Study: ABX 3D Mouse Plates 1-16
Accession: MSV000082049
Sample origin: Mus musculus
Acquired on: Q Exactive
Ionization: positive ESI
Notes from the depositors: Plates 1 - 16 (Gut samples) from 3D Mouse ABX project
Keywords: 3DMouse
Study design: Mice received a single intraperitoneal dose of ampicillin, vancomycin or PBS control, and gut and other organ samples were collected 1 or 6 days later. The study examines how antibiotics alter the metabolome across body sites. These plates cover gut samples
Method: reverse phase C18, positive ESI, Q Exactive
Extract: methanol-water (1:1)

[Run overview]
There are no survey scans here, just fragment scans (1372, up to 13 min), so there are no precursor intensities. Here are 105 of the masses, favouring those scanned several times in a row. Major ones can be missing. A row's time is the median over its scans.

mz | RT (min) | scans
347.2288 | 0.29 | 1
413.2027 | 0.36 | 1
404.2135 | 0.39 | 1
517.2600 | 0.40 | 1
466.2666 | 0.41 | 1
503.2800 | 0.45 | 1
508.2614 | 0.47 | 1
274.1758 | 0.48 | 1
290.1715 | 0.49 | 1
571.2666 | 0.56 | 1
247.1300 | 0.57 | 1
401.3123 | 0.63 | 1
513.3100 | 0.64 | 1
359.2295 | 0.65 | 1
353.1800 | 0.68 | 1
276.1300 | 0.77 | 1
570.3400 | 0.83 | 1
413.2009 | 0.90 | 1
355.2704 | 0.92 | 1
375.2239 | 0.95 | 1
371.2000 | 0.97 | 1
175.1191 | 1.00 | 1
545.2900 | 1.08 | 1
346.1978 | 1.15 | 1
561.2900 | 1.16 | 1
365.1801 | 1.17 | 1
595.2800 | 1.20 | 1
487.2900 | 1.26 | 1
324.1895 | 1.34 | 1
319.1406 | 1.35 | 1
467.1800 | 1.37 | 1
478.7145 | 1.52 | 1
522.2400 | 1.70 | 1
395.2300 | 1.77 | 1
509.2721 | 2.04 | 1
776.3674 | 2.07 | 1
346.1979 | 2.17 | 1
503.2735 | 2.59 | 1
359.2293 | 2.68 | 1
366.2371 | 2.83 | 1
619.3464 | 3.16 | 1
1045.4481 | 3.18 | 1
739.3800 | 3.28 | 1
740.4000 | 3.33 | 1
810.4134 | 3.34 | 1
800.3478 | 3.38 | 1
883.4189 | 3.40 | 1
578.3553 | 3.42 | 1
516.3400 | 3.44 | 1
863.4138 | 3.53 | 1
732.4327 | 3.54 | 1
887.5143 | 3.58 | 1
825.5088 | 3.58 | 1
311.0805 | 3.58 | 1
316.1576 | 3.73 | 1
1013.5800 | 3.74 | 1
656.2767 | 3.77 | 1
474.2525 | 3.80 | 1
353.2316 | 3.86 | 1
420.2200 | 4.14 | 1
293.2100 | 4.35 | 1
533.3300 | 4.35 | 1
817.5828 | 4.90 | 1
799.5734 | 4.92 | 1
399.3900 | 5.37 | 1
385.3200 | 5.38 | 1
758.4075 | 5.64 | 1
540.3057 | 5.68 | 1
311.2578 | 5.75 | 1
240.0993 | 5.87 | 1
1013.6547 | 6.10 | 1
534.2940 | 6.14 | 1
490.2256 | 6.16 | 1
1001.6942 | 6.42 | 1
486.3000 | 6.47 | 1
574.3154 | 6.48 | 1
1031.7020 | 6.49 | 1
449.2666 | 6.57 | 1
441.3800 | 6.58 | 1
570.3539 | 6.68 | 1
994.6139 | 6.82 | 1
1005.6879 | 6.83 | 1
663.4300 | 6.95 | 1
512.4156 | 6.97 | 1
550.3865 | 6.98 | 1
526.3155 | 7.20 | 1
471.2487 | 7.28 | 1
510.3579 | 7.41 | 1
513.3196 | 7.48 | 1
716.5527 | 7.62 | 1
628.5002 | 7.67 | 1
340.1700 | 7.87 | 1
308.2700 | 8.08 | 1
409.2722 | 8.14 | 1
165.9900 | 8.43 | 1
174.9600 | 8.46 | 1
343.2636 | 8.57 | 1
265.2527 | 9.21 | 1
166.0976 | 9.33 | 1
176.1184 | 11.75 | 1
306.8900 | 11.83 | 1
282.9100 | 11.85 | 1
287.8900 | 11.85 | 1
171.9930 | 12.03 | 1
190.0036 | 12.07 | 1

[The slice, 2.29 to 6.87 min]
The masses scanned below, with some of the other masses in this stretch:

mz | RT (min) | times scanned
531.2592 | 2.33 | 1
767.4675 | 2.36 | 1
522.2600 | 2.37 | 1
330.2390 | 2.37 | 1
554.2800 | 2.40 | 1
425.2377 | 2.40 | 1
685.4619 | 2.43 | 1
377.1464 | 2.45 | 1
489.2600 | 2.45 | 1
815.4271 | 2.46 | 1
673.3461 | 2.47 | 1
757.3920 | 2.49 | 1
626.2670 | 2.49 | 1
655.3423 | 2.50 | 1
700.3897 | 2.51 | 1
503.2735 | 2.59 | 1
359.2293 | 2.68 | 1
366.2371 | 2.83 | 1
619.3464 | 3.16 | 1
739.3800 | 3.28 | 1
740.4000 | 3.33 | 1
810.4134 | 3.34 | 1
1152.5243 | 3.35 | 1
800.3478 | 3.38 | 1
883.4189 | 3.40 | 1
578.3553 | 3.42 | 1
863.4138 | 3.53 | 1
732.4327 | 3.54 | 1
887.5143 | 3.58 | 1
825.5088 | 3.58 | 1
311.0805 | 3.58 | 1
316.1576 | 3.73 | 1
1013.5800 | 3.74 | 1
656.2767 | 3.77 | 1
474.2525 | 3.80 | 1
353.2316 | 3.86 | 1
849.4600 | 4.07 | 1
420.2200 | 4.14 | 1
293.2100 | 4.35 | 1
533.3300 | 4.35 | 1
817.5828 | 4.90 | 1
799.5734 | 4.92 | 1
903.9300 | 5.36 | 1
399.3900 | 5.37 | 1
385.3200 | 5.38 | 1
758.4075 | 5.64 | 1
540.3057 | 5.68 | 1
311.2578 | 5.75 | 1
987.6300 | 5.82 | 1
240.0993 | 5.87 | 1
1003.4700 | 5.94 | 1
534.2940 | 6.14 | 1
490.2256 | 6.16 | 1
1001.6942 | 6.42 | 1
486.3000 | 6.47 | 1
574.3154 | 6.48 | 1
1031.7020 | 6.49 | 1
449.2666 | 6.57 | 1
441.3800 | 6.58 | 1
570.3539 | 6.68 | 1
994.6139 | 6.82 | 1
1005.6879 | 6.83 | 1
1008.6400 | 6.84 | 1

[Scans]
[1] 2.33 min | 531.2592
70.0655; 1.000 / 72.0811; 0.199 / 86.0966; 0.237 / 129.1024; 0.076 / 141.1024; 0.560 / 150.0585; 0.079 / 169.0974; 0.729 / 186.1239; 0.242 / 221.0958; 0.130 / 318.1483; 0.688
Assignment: Ion formula probably C22H39N6O7S+.
Structure candidates for C22H38N6O7S [M+H]+, most likely first: CSCCC(NC(=O)C(C)NC(=O)C1CCCN1C(=O)C(NC(=O)C(N)CC(N)=O)C(C)C)C(=O)O (in silico): 0.17; none of these: 0.83
Peaks: 70.0655 C4H8N+; 72.0811 C4H10N+; 86.0966 C5H12N+; 141.1024 C7H13N2O+; 150.0585 C5H12NO2S+; 169.0974 C8H13N2O2+; 186.1239 C8H16N3O2+

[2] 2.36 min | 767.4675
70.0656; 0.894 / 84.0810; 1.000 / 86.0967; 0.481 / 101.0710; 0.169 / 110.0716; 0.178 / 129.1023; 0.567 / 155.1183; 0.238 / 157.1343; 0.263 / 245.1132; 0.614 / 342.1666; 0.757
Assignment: Ion formula probably C36H63N8O10+.
Peaks: 70.0656 C4H8N+; 84.0810 C5H10N+; 86.0967 C5H12N+; 101.0710 C4H9N2O+; 110.0716 C5H8N3+; 155.1183 C8H15N2O+; 157.1343 C8H17N2O+; 245.1132 C10H17N2O5+

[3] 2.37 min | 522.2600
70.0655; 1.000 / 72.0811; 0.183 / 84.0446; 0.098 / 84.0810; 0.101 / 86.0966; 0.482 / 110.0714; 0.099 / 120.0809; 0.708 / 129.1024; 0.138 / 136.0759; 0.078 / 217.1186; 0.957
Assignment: Ion formula probably C25H42NNaO7P+. This spectrum alone may not be enough to confirm it.
Peaks: 70.0655 C4H8N+; 72.0811 C4H10N+; 84.0446 C4H6NO+; 84.0810 C5H10N+; 86.0966 C5H12N+; 120.0809 C8H10N+; 136.0759 C8H10NO+

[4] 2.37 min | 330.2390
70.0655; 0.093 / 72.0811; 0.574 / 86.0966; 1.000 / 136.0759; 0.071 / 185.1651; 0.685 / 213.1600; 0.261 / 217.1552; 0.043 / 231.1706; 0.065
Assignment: Ion C16H32N3O4+, likely [M+H]+ of C16H31N3O4; structure open.
Structure candidates for C16H31N3O4 [M+H]+, most likely first: Leu-Val-Val, CC(C)CC(N)C(=O)NC(C(=O)NC(C(=O)O)C(C)C)C(C)C: 0.11; Ile-Val-Val, CCC(C)C(N)C(=O)NC(C(=O)NC(C(=O)O)C(C)C)C(C)C: 0.05; Val-Ile-Val, CCC(C)C(NC(=O)C(N)C(C)C)C(=O)NC(C(=O)O)C(C)C: 0.05; Val-Leu-Val, CC(C)CC(NC(=O)C(N)C(C)C)C(=O)NC(C(=O)O)C(C)C: 0.03; none of these: 0.76
Peaks: 70.0655 C4H8N+; 72.0811 C4H10N+; 86.0966 C5H12N+; 136.0759 C8H10NO+; 185.1651 C10H21N2O+; 213.1600 C11H21N2O2+; 217.1552 C10H21N2O3+; 231.1706 C11H23N2O3+ (C5H9NO lost)

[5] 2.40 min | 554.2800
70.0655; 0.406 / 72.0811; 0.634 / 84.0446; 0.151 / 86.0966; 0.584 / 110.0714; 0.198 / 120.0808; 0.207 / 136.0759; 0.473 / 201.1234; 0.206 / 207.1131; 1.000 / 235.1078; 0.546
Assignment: Ion formula probably C25H40N5O9+.
Peaks: 70.0655 C4H8N+; 72.0811 C4H10N+; 84.0446 C4H6NO+; 86.0966 C5H12N+; 110.0714 C5H8N3+; 120.0808 C8H10N+; 136.0759 C8H10NO+; 201.1234 C9H17N2O3+; 207.1131 C11H15N2O2+; 235.1078 C12H15N2O3+

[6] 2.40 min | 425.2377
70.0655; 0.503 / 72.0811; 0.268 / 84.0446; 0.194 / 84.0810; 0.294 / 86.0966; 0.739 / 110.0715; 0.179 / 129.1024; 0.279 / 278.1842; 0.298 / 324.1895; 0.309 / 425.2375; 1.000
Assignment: Ion formula probably C18H34N4NaO6+.
Peaks: 70.0655 C4H8N+; 72.0811 C4H10N+; 84.0446 C4H6NO+; 84.0810 C5H10N+; 86.0966 C5H12N+; 110.0715 C5H8N3+; 278.1842 C13H25N3NaO2+; 324.1895 C14H27N3NaO4+; 425.2375 C18H34N4NaO6+ (precursor)

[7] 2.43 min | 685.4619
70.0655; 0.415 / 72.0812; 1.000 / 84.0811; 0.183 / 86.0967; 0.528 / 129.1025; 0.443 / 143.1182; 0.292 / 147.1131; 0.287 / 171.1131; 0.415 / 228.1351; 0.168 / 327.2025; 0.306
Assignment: Ion C32H61N8O8+, likely [M+H]+ of C32H60N8O8; structure open.
Peaks: 70.0655 C4H8N+; 72.0812 C4H10N+; 84.0811 C5H10N+; 86.0967 C5H12N+; 143.1182 C7H15N2O+; 147.1131 C6H15N2O2+; 171.1131 C8H15N2O2+; 228.1351 C10H18N3O3+

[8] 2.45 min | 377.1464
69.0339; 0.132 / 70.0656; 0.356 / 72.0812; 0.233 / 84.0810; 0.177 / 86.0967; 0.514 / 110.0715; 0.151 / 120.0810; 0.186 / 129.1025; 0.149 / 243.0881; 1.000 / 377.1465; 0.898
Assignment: [M+H]+ of C17H20N4O6, probably Riboflavin, Cc1cc2nc3c(=O)[nH]c(=O)nc-3n(CC(O)C(O)C(O)CO)c2cc1C.
Structure candidates for C17H20N4O6 [M+H]+, most likely first: Riboflavin, Cc1cc2nc3c(=O)[nH]c(=O)nc-3n(CC(O)C(O)C(O)CO)c2cc1C: 0.87; none of these: 0.13
Peaks: 69.0339 C4H5O+; 70.0656 C4H8N+; 72.0812 C4H10N+; 84.0810 C5H10N+; 86.0967 C5H12N+; 110.0715 C5H8N3+; 120.0810 C8H10N+; 243.0881 C12H11N4O2+ (piece *n1c2nc(=O)[nH]c(=O)c-2nc2cc(C)c(C)cc21); 377.1465 C17H21N4O6+ (precursor)

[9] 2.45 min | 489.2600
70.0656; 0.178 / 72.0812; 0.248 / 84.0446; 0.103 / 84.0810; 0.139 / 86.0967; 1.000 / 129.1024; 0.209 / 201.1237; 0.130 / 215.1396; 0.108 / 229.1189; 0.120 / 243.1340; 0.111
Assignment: Tentative formulas, best first: C26H37N2O7+, score 0.54. Assuming C26H37N2O7+: assigned ions: 243.1340 C11H19N2O4+, 229.1189 C10H17N2O4+, 215.1396 C10H19N2O3+, 201.1237 C9H17N2O3+, 86.0967 C5H12N+, 84.0810 C5H10N+, 84.0446 C4H6NO+, 72.0812 C4H10N+, 70.0656 C4H8N+. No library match.

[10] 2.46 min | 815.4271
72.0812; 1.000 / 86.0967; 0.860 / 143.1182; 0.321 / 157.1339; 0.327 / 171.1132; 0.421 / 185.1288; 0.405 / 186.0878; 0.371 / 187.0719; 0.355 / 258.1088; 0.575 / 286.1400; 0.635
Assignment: By mass alone: 171.1132 C8H15N2O2+, 157.1339 C8H17N2O+, 143.1182 C7H15N2O+, 86.0967 C5H12N+, 72.0812 C4H10N+. Formula: undetermined. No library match.

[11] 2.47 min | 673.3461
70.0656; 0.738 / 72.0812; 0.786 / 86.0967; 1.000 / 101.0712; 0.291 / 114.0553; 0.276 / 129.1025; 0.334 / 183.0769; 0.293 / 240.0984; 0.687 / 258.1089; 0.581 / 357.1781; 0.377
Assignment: By mass alone: 114.0553 C5H8NO2+, 101.0712 C4H9N2O+, 86.0967 C5H12N+, 72.0812 C4H10N+, 70.0656 C4H8N+. Formula: undetermined. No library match.

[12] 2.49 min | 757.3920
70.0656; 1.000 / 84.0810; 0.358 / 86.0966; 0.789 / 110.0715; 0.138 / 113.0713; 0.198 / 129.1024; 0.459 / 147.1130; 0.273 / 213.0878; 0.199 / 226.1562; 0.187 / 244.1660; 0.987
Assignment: By mass alone: 147.1130 C6H15N2O2+, 113.0713 C5H9N2O+, 110.0715 C5H8N3+, 86.0966 C5H12N+, 84.0810 C5H10N+, 70.0656 C4H8N+. Formula: undetermined. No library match.

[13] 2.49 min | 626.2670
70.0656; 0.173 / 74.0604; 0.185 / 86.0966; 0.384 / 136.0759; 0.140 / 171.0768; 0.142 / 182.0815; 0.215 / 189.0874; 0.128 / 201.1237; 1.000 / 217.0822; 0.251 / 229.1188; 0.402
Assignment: Tentatively CC(C)CC(NC(=O)C(N)CC(=O)O)C(=O)NC(C(=O)NC(CC(=O)O)C(=O)NC(Cc1ccc(O)cc1)C(=O)O)C(C)O or a related isomer (C27H39N5O12, [M+H]+). Class: Polypeptides.
Peaks: 70.0656 C4H8N+; 74.0604 C3H8NO+; 86.0966 C5H12N+; 136.0759 C8H10NO+; 171.0768 C7H11N2O3+; 182.0815 C9H12NO3+; 189.0874 C7H13N2O4+; 201.1237 C9H17N2O3+; 217.0822 C8H13N2O5+; 229.1188 C10H17N2O4+

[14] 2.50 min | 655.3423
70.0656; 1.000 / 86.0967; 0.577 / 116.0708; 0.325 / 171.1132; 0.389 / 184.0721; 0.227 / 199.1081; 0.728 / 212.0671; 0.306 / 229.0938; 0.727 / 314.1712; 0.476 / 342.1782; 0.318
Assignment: Ion C28H47N8O10+, likely [M+H]+ of C28H46N8O10; structure open. Class: Polypeptides.
Peaks: 70.0656 C4H8N+; 86.0967 C5H12N+; 116.0708 C5H10NO2+; 171.1132 C8H15N2O2+; 199.1081 C9H15N2O3+; 212.0671 C8H10N3O4+; 314.1712 C14H24N3O5+; 342.1782 C14H24N5O5+

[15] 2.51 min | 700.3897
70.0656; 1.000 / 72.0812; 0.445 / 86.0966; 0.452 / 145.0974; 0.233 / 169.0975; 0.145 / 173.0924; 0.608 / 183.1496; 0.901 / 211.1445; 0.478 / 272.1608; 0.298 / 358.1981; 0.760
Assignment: Ion C31H54N7O11+, likely [M+H]+ of C31H53N7O11; structure open.
Structure candidates for C31H53N7O11 [M+H]+, most likely first: CC(C)CC(NC(=O)C1CCCN1C(=O)C(C)NC(=O)C(NC(=O)C(C)NC(=O)C(N)C(C)O)C(C)C)C(=O)NC(CCC(=O)O)C(=O)O (in silico): 0.13; none of these: 0.87
Peaks: 70.0656 C4H8N+; 72.0812 C4H10N+; 86.0966 C5H12N+; 145.0974 C6H13N2O2+; 169.0975 C8H13N2O2+; 173.0924 C7H13N2O3+; 183.1496 C10H19N2O+; 211.1445 C11H19N2O2+; 272.1608 C12H22N3O4+

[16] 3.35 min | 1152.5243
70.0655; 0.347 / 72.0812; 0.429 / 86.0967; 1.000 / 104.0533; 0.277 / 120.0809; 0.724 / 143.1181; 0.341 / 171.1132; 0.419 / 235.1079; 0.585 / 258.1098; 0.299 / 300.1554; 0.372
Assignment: By mass alone: 171.1132 C8H15N2O2+, 143.1181 C7H15N2O+, 120.0809 C8H10N+, 86.0967 C5H12N+, 72.0812 C4H10N+, 70.0655 C4H8N+. Formula: undetermined. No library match.

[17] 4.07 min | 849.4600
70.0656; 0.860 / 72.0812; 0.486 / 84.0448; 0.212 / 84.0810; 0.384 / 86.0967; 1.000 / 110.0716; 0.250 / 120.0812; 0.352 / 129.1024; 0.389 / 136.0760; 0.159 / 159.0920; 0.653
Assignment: By mass alone: 159.0920 C10H11N2+, 136.0760 C8H10NO+, 120.0812 C8H10N+, 110.0716 C5H8N3+, 86.0967 C5H12N+, 84.0810 C5H10N+, 84.0448 C4H6NO+, 72.0812 C4H10N+, 70.0656 C4H8N+. Formula: undetermined. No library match.

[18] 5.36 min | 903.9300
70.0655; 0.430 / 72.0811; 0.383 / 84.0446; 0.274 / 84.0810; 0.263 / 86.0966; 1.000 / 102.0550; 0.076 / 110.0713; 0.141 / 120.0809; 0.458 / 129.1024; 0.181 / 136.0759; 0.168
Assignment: By mass alone: 136.0759 C8H10NO+, 120.0809 C8H10N+, 110.0713 C5H8N3+, 102.0550 C4H8NO2+, 86.0966 C5H12N+, 84.0810 C5H10N+, 84.0446 C4H6NO+, 72.0811 C4H10N+, 70.0655 C4H8N+. Formula: undetermined. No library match.

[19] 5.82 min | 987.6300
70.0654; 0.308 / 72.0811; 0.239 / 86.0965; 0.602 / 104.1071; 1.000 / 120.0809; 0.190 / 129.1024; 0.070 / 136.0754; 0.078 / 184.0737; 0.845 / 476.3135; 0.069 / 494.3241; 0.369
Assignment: By mass alone: 120.0809 C8H10N+, 104.1071 C5H14NO+, 86.0965 C5H12N+, 72.0811 C4H10N+, 70.0654 C4H8N+. Formula: undetermined. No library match.

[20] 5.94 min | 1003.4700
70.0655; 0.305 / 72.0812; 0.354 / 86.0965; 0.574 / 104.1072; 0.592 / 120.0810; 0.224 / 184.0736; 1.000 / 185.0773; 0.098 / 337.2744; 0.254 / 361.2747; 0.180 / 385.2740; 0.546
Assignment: By mass alone: 120.0810 C8H10N+, 104.1072 C5H14NO+, 86.0965 C5H12N+, 72.0812 C4H10N+, 70.0655 C4H8N+. Formula: undetermined. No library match.

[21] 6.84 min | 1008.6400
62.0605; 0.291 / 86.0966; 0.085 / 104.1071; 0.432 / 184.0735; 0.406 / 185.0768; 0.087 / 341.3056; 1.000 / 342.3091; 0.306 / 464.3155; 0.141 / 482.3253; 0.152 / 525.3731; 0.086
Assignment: By mass alone: 104.1071 C5H14NO+, 86.0966 C5H12N+, 62.0605 C2H8NO+. Formula: undetermined. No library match.

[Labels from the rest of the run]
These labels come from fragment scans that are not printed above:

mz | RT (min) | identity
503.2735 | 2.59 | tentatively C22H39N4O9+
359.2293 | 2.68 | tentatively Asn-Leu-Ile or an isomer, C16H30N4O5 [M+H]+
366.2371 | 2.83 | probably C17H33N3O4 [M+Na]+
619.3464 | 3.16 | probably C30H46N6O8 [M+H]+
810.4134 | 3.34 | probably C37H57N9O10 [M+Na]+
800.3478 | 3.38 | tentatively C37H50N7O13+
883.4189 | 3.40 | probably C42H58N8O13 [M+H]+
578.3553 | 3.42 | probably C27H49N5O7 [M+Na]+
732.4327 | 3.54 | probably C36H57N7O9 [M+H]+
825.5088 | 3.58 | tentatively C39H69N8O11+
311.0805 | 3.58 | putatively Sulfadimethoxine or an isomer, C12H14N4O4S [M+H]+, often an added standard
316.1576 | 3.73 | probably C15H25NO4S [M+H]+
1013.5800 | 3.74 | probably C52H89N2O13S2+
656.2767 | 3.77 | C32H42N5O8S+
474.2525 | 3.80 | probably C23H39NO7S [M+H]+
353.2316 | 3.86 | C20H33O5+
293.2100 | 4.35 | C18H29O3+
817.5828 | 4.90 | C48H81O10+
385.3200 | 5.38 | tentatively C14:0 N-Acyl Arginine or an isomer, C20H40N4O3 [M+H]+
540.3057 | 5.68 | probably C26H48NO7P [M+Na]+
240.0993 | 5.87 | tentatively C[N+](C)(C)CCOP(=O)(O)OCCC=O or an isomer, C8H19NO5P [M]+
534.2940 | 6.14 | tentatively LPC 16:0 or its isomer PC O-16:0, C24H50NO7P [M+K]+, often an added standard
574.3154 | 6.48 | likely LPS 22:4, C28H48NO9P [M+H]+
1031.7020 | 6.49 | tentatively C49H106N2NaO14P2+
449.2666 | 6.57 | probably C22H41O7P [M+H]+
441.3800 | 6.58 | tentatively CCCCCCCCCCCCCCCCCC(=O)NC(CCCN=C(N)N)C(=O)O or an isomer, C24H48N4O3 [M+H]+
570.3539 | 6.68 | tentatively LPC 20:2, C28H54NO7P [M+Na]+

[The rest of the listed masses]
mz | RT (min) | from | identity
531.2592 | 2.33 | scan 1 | tentatively C22H39N6O7S+
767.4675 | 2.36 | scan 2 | tentatively C36H63N8O10+
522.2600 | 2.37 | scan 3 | tentatively C25H42NNaO7P+
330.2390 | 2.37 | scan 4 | probably C16H31N3O4 [M+H]+
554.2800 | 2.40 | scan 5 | tentatively C25H40N5O9+
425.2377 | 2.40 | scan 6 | tentatively C18H34N4NaO6+
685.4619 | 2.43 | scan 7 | probably C32H60N8O8 [M+H]+
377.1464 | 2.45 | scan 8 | likely Riboflavin, C17H20N4O6 [M+H]+
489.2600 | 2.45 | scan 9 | unknown
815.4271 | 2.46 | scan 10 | unknown
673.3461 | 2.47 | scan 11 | unknown
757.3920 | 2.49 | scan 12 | unknown
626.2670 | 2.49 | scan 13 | tentatively CC(C)CC(NC(=O)C(N)CC(=O)O)C(=O)NC(C(=O)NC(CC(=O)O)C(=O)NC(Cc1ccc(O)cc1)C(=O)O)C(C)O or an isomer, C27H39N5O12 [M+H]+
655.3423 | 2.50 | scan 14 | probably C28H46N8O10 [M+H]+
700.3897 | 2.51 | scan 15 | probably C31H53N7O11 [M+H]+
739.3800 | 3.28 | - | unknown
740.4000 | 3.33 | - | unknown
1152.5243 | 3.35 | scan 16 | unknown
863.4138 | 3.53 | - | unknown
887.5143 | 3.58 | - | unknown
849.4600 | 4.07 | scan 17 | unknown
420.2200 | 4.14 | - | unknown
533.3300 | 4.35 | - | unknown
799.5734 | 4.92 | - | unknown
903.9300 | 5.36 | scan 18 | unknown
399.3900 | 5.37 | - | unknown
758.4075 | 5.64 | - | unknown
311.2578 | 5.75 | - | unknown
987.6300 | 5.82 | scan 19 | unknown
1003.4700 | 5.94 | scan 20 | unknown
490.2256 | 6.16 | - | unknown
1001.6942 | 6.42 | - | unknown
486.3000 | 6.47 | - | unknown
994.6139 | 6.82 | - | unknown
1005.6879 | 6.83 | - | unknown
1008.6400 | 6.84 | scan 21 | unknown